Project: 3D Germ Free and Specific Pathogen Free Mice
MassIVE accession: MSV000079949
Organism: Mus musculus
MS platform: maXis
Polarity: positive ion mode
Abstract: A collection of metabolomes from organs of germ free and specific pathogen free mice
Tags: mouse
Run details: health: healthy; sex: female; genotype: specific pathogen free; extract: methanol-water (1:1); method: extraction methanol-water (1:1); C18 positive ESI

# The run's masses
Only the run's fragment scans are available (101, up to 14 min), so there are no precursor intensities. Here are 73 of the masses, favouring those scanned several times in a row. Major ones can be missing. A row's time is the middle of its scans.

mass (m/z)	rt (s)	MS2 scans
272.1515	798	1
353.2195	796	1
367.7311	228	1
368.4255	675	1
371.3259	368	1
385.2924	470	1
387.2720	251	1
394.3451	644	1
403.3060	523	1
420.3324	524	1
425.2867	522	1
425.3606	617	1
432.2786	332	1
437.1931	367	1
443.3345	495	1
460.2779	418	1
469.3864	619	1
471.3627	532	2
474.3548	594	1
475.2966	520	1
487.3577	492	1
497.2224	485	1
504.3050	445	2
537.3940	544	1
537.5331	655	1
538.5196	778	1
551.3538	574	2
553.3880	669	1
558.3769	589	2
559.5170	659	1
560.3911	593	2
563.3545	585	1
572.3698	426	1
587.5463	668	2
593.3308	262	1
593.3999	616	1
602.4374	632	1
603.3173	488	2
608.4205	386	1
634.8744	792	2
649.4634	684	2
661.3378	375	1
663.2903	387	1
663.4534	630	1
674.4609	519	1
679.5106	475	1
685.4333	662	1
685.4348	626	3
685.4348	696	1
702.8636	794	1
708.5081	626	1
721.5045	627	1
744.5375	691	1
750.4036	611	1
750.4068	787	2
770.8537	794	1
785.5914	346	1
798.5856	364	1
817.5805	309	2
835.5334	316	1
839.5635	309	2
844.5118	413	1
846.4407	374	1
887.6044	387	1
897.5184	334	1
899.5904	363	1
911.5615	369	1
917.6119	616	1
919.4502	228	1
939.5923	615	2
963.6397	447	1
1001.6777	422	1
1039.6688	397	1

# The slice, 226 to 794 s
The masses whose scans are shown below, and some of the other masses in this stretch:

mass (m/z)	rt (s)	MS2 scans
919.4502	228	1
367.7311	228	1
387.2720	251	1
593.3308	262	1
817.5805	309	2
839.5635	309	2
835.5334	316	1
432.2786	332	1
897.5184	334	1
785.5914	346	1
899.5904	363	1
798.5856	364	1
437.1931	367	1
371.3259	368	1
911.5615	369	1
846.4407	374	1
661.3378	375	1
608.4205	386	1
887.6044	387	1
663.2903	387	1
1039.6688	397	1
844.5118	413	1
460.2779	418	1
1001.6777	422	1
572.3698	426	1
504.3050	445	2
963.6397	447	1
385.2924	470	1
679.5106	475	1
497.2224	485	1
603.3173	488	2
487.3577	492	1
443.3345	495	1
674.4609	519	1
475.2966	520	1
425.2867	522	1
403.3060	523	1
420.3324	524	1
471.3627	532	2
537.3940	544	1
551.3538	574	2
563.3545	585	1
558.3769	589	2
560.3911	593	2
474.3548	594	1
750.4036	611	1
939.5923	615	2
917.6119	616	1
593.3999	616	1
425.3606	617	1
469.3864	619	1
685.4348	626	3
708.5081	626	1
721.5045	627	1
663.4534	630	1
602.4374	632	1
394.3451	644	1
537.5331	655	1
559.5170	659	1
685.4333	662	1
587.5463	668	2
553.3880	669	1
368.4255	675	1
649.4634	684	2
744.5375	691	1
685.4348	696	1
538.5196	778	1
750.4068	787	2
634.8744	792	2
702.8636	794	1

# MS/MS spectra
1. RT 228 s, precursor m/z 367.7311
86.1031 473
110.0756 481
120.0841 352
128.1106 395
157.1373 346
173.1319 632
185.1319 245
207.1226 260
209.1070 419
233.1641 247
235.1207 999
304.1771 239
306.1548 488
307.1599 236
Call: No annotation.

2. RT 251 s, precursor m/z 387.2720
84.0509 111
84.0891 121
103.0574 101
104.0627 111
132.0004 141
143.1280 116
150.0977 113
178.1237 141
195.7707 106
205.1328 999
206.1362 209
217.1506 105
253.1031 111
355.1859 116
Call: Best ion formula, uncertain: C20H36N4NaO2+. This scan alone may not settle the call.

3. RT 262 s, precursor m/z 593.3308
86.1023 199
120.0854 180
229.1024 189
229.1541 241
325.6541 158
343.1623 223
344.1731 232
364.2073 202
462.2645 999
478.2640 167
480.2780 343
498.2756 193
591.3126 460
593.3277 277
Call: Best ion formula, uncertain: C33H45N4O6+. This scan alone may not settle the call.
Assigned peaks: 229.1024: C18H13+ | 229.1541: C11H21N2O3+ | 343.1623: C14H23N4O6+ | 344.1731: C19H24N2O4+• | 462.2645: C29H36NO4+ | 478.2640: C32H34N2O2+• | 480.2780: C32H36N2O2+• | 498.2756: C31H36N3O3+ | 593.3277: C33H45N4O6+ precursor

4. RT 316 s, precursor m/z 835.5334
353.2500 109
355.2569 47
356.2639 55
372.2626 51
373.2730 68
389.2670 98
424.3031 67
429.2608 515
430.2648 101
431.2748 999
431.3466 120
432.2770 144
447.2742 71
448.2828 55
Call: Ion formula C48H76NaO10+; adduct and structure open. This scan alone may not settle the call.
Assigned peaks: 429.2608: C24H38NaO5+

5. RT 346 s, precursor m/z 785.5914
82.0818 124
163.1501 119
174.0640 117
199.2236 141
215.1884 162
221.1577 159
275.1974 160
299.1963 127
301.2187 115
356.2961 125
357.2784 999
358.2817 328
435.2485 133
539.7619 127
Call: Ion formula C48H81O8+; adduct and structure open. This scan alone may not settle the call. Much of the strong signal is not assigned to this ion.

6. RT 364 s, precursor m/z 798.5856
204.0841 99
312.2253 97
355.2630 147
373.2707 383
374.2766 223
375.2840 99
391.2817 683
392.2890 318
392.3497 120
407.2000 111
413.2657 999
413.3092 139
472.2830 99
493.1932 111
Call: Best ion formula, uncertain: C48H80NO8+. Another ion of the same compound would help confirm this.

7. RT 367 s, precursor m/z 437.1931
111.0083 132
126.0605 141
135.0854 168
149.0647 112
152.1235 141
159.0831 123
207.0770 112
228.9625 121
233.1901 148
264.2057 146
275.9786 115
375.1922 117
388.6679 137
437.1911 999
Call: Best ion formula, uncertain: C24H30NaO6+. This scan alone may not settle the call.

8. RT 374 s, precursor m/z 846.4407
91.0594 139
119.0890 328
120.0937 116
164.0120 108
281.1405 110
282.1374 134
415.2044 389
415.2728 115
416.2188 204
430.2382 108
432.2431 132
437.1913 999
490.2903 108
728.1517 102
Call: Best ion formula, uncertain: C48H64NO12+. Another ion of the same compound would help confirm this.
Assigned peaks: 281.1405: C18H19NO2+• | 415.2044: C31H27O+ | 415.2728: C25H37NO4+• | 416.2188: C24H32O6+• | 430.2382: C28H32NO3+ | 432.2431: C17H38NO11+ | 437.1913: C33H25O+ | 490.2903: C28H42O7+•

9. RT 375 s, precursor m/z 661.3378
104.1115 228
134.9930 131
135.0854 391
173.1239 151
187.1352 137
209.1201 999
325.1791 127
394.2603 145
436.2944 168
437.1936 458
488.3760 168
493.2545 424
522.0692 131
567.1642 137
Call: Best ion formula, uncertain: C39H49O9+. This scan alone may not settle the call. Much of the strong signal is not assigned to this ion.

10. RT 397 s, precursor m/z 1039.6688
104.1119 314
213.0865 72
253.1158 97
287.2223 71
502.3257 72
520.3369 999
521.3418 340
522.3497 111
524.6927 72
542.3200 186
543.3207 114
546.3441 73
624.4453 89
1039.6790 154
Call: Ion formula C52H101N2O14P2+; adduct and structure open. Another ion of the same compound would help confirm this. Much of the strong signal is not assigned to this ion.

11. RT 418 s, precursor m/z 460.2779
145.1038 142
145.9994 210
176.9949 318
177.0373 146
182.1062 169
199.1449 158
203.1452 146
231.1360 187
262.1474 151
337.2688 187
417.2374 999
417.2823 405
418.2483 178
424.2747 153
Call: A weak lead: LPE O-16:1, C21H44NO6P, [M+Na]+.

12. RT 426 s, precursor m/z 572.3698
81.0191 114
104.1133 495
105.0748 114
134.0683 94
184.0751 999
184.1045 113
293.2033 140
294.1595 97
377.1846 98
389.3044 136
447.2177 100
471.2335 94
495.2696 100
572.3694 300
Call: Best ion formula, uncertain: C30H55NO7P+.
Assigned peaks: 184.0751: C12H10NO+ | 389.3044: C25H41O3+ | 572.3694: C30H55NO7P+ precursor

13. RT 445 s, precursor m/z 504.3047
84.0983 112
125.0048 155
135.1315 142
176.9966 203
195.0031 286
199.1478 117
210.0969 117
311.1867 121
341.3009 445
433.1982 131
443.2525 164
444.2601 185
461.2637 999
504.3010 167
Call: Probably LPE 18:0, C23H48NO7P, as [M+Na]+.
Assigned peaks: 195.0031: C3H9NaO6P+ | 199.1478: C15H19+ | 443.2525: C21H41NaO6P+ (loss of C2H7NO) | 461.2637: C21H43NaO7P+ (loss of C2H5N) | 504.3010: C23H48NNaO7P+ precursor

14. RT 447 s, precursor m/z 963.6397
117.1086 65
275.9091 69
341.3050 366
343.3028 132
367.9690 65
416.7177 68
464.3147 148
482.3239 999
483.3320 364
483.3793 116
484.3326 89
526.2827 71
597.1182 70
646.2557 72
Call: Appears at about the same time as scan 13, and the two masses fit one molecule, C23H48NO7P, as [M+Na]+ there and [2M+H]+ here. The ion is then C46H97N2O14P2+.
Assigned peaks: 341.3050: C21H41O3+

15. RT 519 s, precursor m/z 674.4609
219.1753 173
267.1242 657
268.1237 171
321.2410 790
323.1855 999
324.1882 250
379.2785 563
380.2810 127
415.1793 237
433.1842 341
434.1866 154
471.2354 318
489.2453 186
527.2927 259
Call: [M+NH4]+ of C39H60O8, probably CC(C)(C)c1cc(CCC(=O)OCC(CO)(CO)COC(=O)CCc2cc(C(C)(C)C)c(O)c(C(C)(C)C)c2)cc(C(C)(C)C)c1O. This scan alone may not settle the call.
Assigned peaks: 219.1753: C15H23O+ | 267.1242: C14H19O5+ | 268.1237: C21H16+• | 321.2410: C20H33O3+ | 323.1855: C18H27O5+ | 433.1842: C23H29O8+ | 489.2453: C27H37O8+
Ranked candidates for C39H60O8 [M+NH4]+: CC(C)(C)c1cc(CCC(=O)OCC(CO)(CO)COC(=O)CCc2cc(C(C)(C)C)c(O)c(C(C)(C)C)c2)cc(C(C)(C)C)c1O, p=0.72 | something else, p=0.28

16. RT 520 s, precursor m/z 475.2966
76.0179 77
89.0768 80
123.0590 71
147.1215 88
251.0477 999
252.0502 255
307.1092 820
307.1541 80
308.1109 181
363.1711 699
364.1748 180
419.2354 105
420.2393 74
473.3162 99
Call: Likely formula C28H43O4P ([M+H]+, ion C28H44O4P+). This scan alone may not settle the call.
Assigned peaks: 307.1092: C16H20O4P+ | 363.1711: C20H28O4P+ | 419.2354: C24H36O4P+ (loss of C4H8)
Ranked candidates for C28H43O4P [M+H]+: CC(C)(C)CC(C)(C)c1ccc(OP(=O)(O)Oc2ccc(C(C)(C)CC(C)(C)C)cc2)cc1, p=0.31 | bis(2,4-ditert-butylphenyl) hydrogen phosphate, CC(C)(C)c1ccc(OP(=O)(O)Oc2ccc(C(C)(C)C)cc2C(C)(C)C)c(C(C)(C)C)c1, p=0.09 | bis(4-octylphenyl) hydrogen phosphate, CCCCCCCCc1ccc(OP(=O)(O)Oc2ccc(CCCCCCCC)cc2)cc1, p=0.04 | CC(C)(C)CC(C)(C)c1ccccc1OP(=O)(O)Oc1ccccc1C(C)(C)CC(C)(C)C, p=0.03 | something else, p=0.53

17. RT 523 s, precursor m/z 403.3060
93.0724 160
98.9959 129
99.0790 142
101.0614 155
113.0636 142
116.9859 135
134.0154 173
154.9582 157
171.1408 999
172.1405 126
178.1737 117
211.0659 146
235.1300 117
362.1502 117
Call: Best ion formula, uncertain: C22H43O6+. This scan alone may not settle the call. Much of the strong signal is not assigned to this ion.

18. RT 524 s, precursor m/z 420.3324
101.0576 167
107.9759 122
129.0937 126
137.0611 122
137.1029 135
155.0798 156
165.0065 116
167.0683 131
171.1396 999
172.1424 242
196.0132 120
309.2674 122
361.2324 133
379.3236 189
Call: Best ion formula, uncertain: C22H46NO6+. This scan alone may not settle the call.

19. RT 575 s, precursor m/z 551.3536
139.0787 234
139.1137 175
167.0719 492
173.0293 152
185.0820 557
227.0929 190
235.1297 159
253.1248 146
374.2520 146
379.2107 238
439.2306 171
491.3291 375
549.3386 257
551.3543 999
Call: Ion formula C29H52NaO8+; adduct and structure open. This scan alone may not settle the call.

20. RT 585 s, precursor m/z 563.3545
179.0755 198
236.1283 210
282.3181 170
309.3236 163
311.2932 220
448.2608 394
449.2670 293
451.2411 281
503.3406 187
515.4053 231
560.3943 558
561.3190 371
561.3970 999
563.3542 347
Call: Best ion formula, uncertain: C30H52NaO8+. This scan alone may not settle the call. Much of the strong signal is not assigned to this ion.

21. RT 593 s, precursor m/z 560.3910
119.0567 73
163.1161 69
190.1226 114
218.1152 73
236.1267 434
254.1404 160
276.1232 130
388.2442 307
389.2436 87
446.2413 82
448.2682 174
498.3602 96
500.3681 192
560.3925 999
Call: Best ion formula, uncertain: C31H55NNaO6+. Another ion of the same compound would help confirm this.
Assigned peaks: 190.1226: C12H16NO+ | 218.1152: C11H17NNaO2+ | 276.1232: C15H18NO4+ | 388.2442: C21H35NNaO4+ | 448.2682: C23H39NNaO6+ | 500.3681: C29H51NNaO4+ (loss of C2H4O2) | 560.3925: C31H55NNaO6+ precursor

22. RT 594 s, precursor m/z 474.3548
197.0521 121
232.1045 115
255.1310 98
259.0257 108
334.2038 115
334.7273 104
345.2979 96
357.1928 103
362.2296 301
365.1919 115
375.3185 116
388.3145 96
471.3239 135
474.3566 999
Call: Best ion formula, uncertain: C29H48NO4+. This scan alone may not settle the call.

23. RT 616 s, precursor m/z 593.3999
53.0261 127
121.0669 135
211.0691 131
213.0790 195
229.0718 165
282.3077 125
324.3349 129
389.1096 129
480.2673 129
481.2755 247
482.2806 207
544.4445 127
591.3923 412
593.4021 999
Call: Best ion formula, uncertain: C32H58NaO8+. This scan alone may not settle the call.

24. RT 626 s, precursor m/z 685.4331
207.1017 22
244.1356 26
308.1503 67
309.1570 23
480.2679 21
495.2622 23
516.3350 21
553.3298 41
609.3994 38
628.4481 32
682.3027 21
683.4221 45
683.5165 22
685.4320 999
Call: Best ion formula, uncertain: C42H63NaO4P+. Another ion of the same compound would help confirm this.

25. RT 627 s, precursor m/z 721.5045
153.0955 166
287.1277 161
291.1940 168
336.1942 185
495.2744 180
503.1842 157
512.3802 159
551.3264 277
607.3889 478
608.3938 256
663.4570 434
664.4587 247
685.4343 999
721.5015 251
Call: Best ion formula, uncertain: C44H70N2O4P+. Another ion of the same compound would help confirm this.

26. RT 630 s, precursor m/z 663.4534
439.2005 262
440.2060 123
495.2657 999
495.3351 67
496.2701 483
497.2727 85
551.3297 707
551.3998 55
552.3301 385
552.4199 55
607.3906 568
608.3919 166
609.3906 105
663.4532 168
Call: [M+H]+ of C42H63O4P, probably Tris(2,4-di-tert-butylphenyl)phosphate, CC(C)(C)c1ccc(OP(=O)(Oc2ccc(C(C)(C)C)cc2C(C)(C)C)Oc2ccc(C(C)(C)C)cc2C(C)(C)C)c(C(C)(C)C)c1.
Assigned peaks: 439.2005: C26H32O4P+ | 495.2657: C30H40O4P+ | 551.3297: C34H48O4P+ | 607.3906: C38H56O4P+ (loss of C4H8) | 663.4532: C42H64O4P+ precursor
Ranked candidates for C42H63O4P [M+H]+: Tris(2,4-di-tert-butylphenyl)phosphate, CC(C)(C)c1ccc(OP(=O)(Oc2ccc(C(C)(C)C)cc2C(C)(C)C)Oc2ccc(C(C)(C)C)cc2C(C)(C)C)c(C(C)(C)C)c1, p=0.80 | something else, p=0.20

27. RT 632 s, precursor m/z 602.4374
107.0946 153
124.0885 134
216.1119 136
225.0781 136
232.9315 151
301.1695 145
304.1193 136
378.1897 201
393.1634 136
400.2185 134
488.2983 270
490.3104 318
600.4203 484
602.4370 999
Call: Best ion formula, uncertain: C34H61NNaO6+. This scan alone may not settle the call.

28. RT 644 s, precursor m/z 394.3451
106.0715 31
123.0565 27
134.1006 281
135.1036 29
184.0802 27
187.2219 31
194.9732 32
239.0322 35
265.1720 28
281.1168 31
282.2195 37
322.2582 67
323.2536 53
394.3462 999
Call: Best ion formula, uncertain: C28H44N+. This scan alone may not settle the call.

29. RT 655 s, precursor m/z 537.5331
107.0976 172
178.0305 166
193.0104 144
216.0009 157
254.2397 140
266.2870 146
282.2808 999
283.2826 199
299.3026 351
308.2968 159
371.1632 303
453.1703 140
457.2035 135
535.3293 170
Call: Best ion formula, uncertain: C34H69N2O2+. This scan alone may not settle the call. Much of the strong signal is not assigned to this ion.

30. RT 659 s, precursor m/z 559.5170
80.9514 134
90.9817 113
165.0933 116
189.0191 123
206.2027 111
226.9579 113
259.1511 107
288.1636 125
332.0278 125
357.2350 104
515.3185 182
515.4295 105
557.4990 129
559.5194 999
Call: Best ion formula, uncertain: C34H68N2NaO2+. Another ion of the same compound would help confirm this.

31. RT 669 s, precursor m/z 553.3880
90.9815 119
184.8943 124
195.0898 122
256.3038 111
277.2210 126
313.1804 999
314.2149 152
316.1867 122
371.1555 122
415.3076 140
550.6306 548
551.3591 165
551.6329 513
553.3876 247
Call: Best ion formula, uncertain: C33H54NaO5+. This scan alone may not settle the call. Much of the strong signal is not assigned to this ion.

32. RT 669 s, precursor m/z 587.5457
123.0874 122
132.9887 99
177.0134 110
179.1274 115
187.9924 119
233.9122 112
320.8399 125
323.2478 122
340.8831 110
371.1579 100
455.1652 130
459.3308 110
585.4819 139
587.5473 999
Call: Best ion formula, uncertain: C36H72N2NaO2+. Another ion of the same compound would help confirm this. Much of the strong signal is not assigned to this ion.

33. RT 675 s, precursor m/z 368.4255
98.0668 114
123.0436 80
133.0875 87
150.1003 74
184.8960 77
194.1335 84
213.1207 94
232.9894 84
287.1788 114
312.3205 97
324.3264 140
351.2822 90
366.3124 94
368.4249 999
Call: Best ion formula, uncertain: C25H54N+. This scan alone may not settle the call.

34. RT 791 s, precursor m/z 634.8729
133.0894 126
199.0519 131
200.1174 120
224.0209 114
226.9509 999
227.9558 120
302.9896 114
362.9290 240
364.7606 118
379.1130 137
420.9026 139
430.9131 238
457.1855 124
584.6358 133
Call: Reads as salt cluster ion. This scan alone may not settle the call.

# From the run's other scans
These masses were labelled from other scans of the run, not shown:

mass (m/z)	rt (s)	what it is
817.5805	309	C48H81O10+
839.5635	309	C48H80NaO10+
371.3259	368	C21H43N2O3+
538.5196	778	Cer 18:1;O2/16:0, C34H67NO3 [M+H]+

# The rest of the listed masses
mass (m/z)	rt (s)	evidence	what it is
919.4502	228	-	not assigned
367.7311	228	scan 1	not assigned
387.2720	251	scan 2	tentatively C20H36N4NaO2+
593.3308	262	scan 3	tentatively C33H45N4O6+
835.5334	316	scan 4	probably C48H76NaO10+
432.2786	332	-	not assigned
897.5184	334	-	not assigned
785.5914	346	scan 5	probably C48H81O8+ (the spectrum may be mixed)
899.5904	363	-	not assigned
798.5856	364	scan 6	tentatively C48H80NO8+
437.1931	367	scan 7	tentatively C24H30NaO6+
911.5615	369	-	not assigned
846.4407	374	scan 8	tentatively C48H64NO12+
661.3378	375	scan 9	tentatively C39H49O9+ (the spectrum may be mixed)
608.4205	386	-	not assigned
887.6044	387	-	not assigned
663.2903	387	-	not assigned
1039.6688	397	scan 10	probably C52H101N2O14P2+ (the spectrum may be mixed)
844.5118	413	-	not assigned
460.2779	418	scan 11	tentatively LPE O-16:1, C21H44NO6P [M+Na]+
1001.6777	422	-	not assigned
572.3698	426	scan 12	tentatively C30H55NO7P+
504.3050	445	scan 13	likely LPE 18:0, C23H48NO7P [M+Na]+
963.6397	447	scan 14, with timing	probably [2M+H]+ of the molecule that gives 504.3050 (likely LPE 18:0)
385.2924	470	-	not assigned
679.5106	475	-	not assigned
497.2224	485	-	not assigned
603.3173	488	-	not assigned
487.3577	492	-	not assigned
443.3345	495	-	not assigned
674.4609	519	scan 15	likely CC(C)(C)c1cc(CCC(=O)OCC(CO)(CO)COC(=O)CCc2cc(C(C)(C)C)c(O)c(C(C)(C)C)c2)cc(C(C)(C)C)c1O, C39H60O8 [M+NH4]+, usually a lab contaminant
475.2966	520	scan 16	probably C28H43O4P [M+H]+
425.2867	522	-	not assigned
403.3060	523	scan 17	tentatively C22H43O6+ (the spectrum may be mixed)
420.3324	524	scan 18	tentatively C22H46NO6+
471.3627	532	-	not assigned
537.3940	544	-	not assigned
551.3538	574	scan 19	probably C29H52NaO8+
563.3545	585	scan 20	tentatively C30H52NaO8+ (the spectrum may be mixed)
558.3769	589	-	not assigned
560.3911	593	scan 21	tentatively C31H55NNaO6+
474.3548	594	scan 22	tentatively C29H48NO4+
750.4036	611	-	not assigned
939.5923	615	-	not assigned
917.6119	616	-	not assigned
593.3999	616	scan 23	tentatively C32H58NaO8+
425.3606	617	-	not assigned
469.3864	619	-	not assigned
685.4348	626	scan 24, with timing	probably [M+Na]+ of the molecule that gives 663.4534 (likely Tris(2,4-di-tert-butylphenyl)phosphate), usually a lab contaminant
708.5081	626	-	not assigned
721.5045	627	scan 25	tentatively C44H70N2O4P+
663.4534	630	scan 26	likely Tris(2,4-di-tert-butylphenyl)phosphate, C42H63O4P [M+H]+, usually a lab contaminant
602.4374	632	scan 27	tentatively C34H61NNaO6+
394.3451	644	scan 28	tentatively C28H44N+
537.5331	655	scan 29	tentatively C34H69N2O2+ (the spectrum may be mixed)
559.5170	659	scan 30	tentatively C34H68N2NaO2+
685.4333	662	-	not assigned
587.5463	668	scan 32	tentatively C36H72N2NaO2+ (the spectrum may be mixed)
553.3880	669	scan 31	tentatively C33H54NaO5+ (the spectrum may be mixed)
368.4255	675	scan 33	tentatively C25H54N+
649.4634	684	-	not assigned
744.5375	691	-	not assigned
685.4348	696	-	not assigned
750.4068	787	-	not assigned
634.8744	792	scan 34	probably a salt cluster ion
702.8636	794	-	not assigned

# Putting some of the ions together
- At 445 s, 2 masses probably come from one molecule, likely LPE 18:0 (C23H48NO7P): 504.3050 [M+Na]+ and 963.6397 [2M+H]+.
- At 630 s, 2 masses probably come from one molecule, likely Tris(2,4-di-tert-butylphenyl)phosphate (C42H63O4P), usually a lab contaminant: 663.4534 [M+H]+ and 685.4348 [M+Na]+.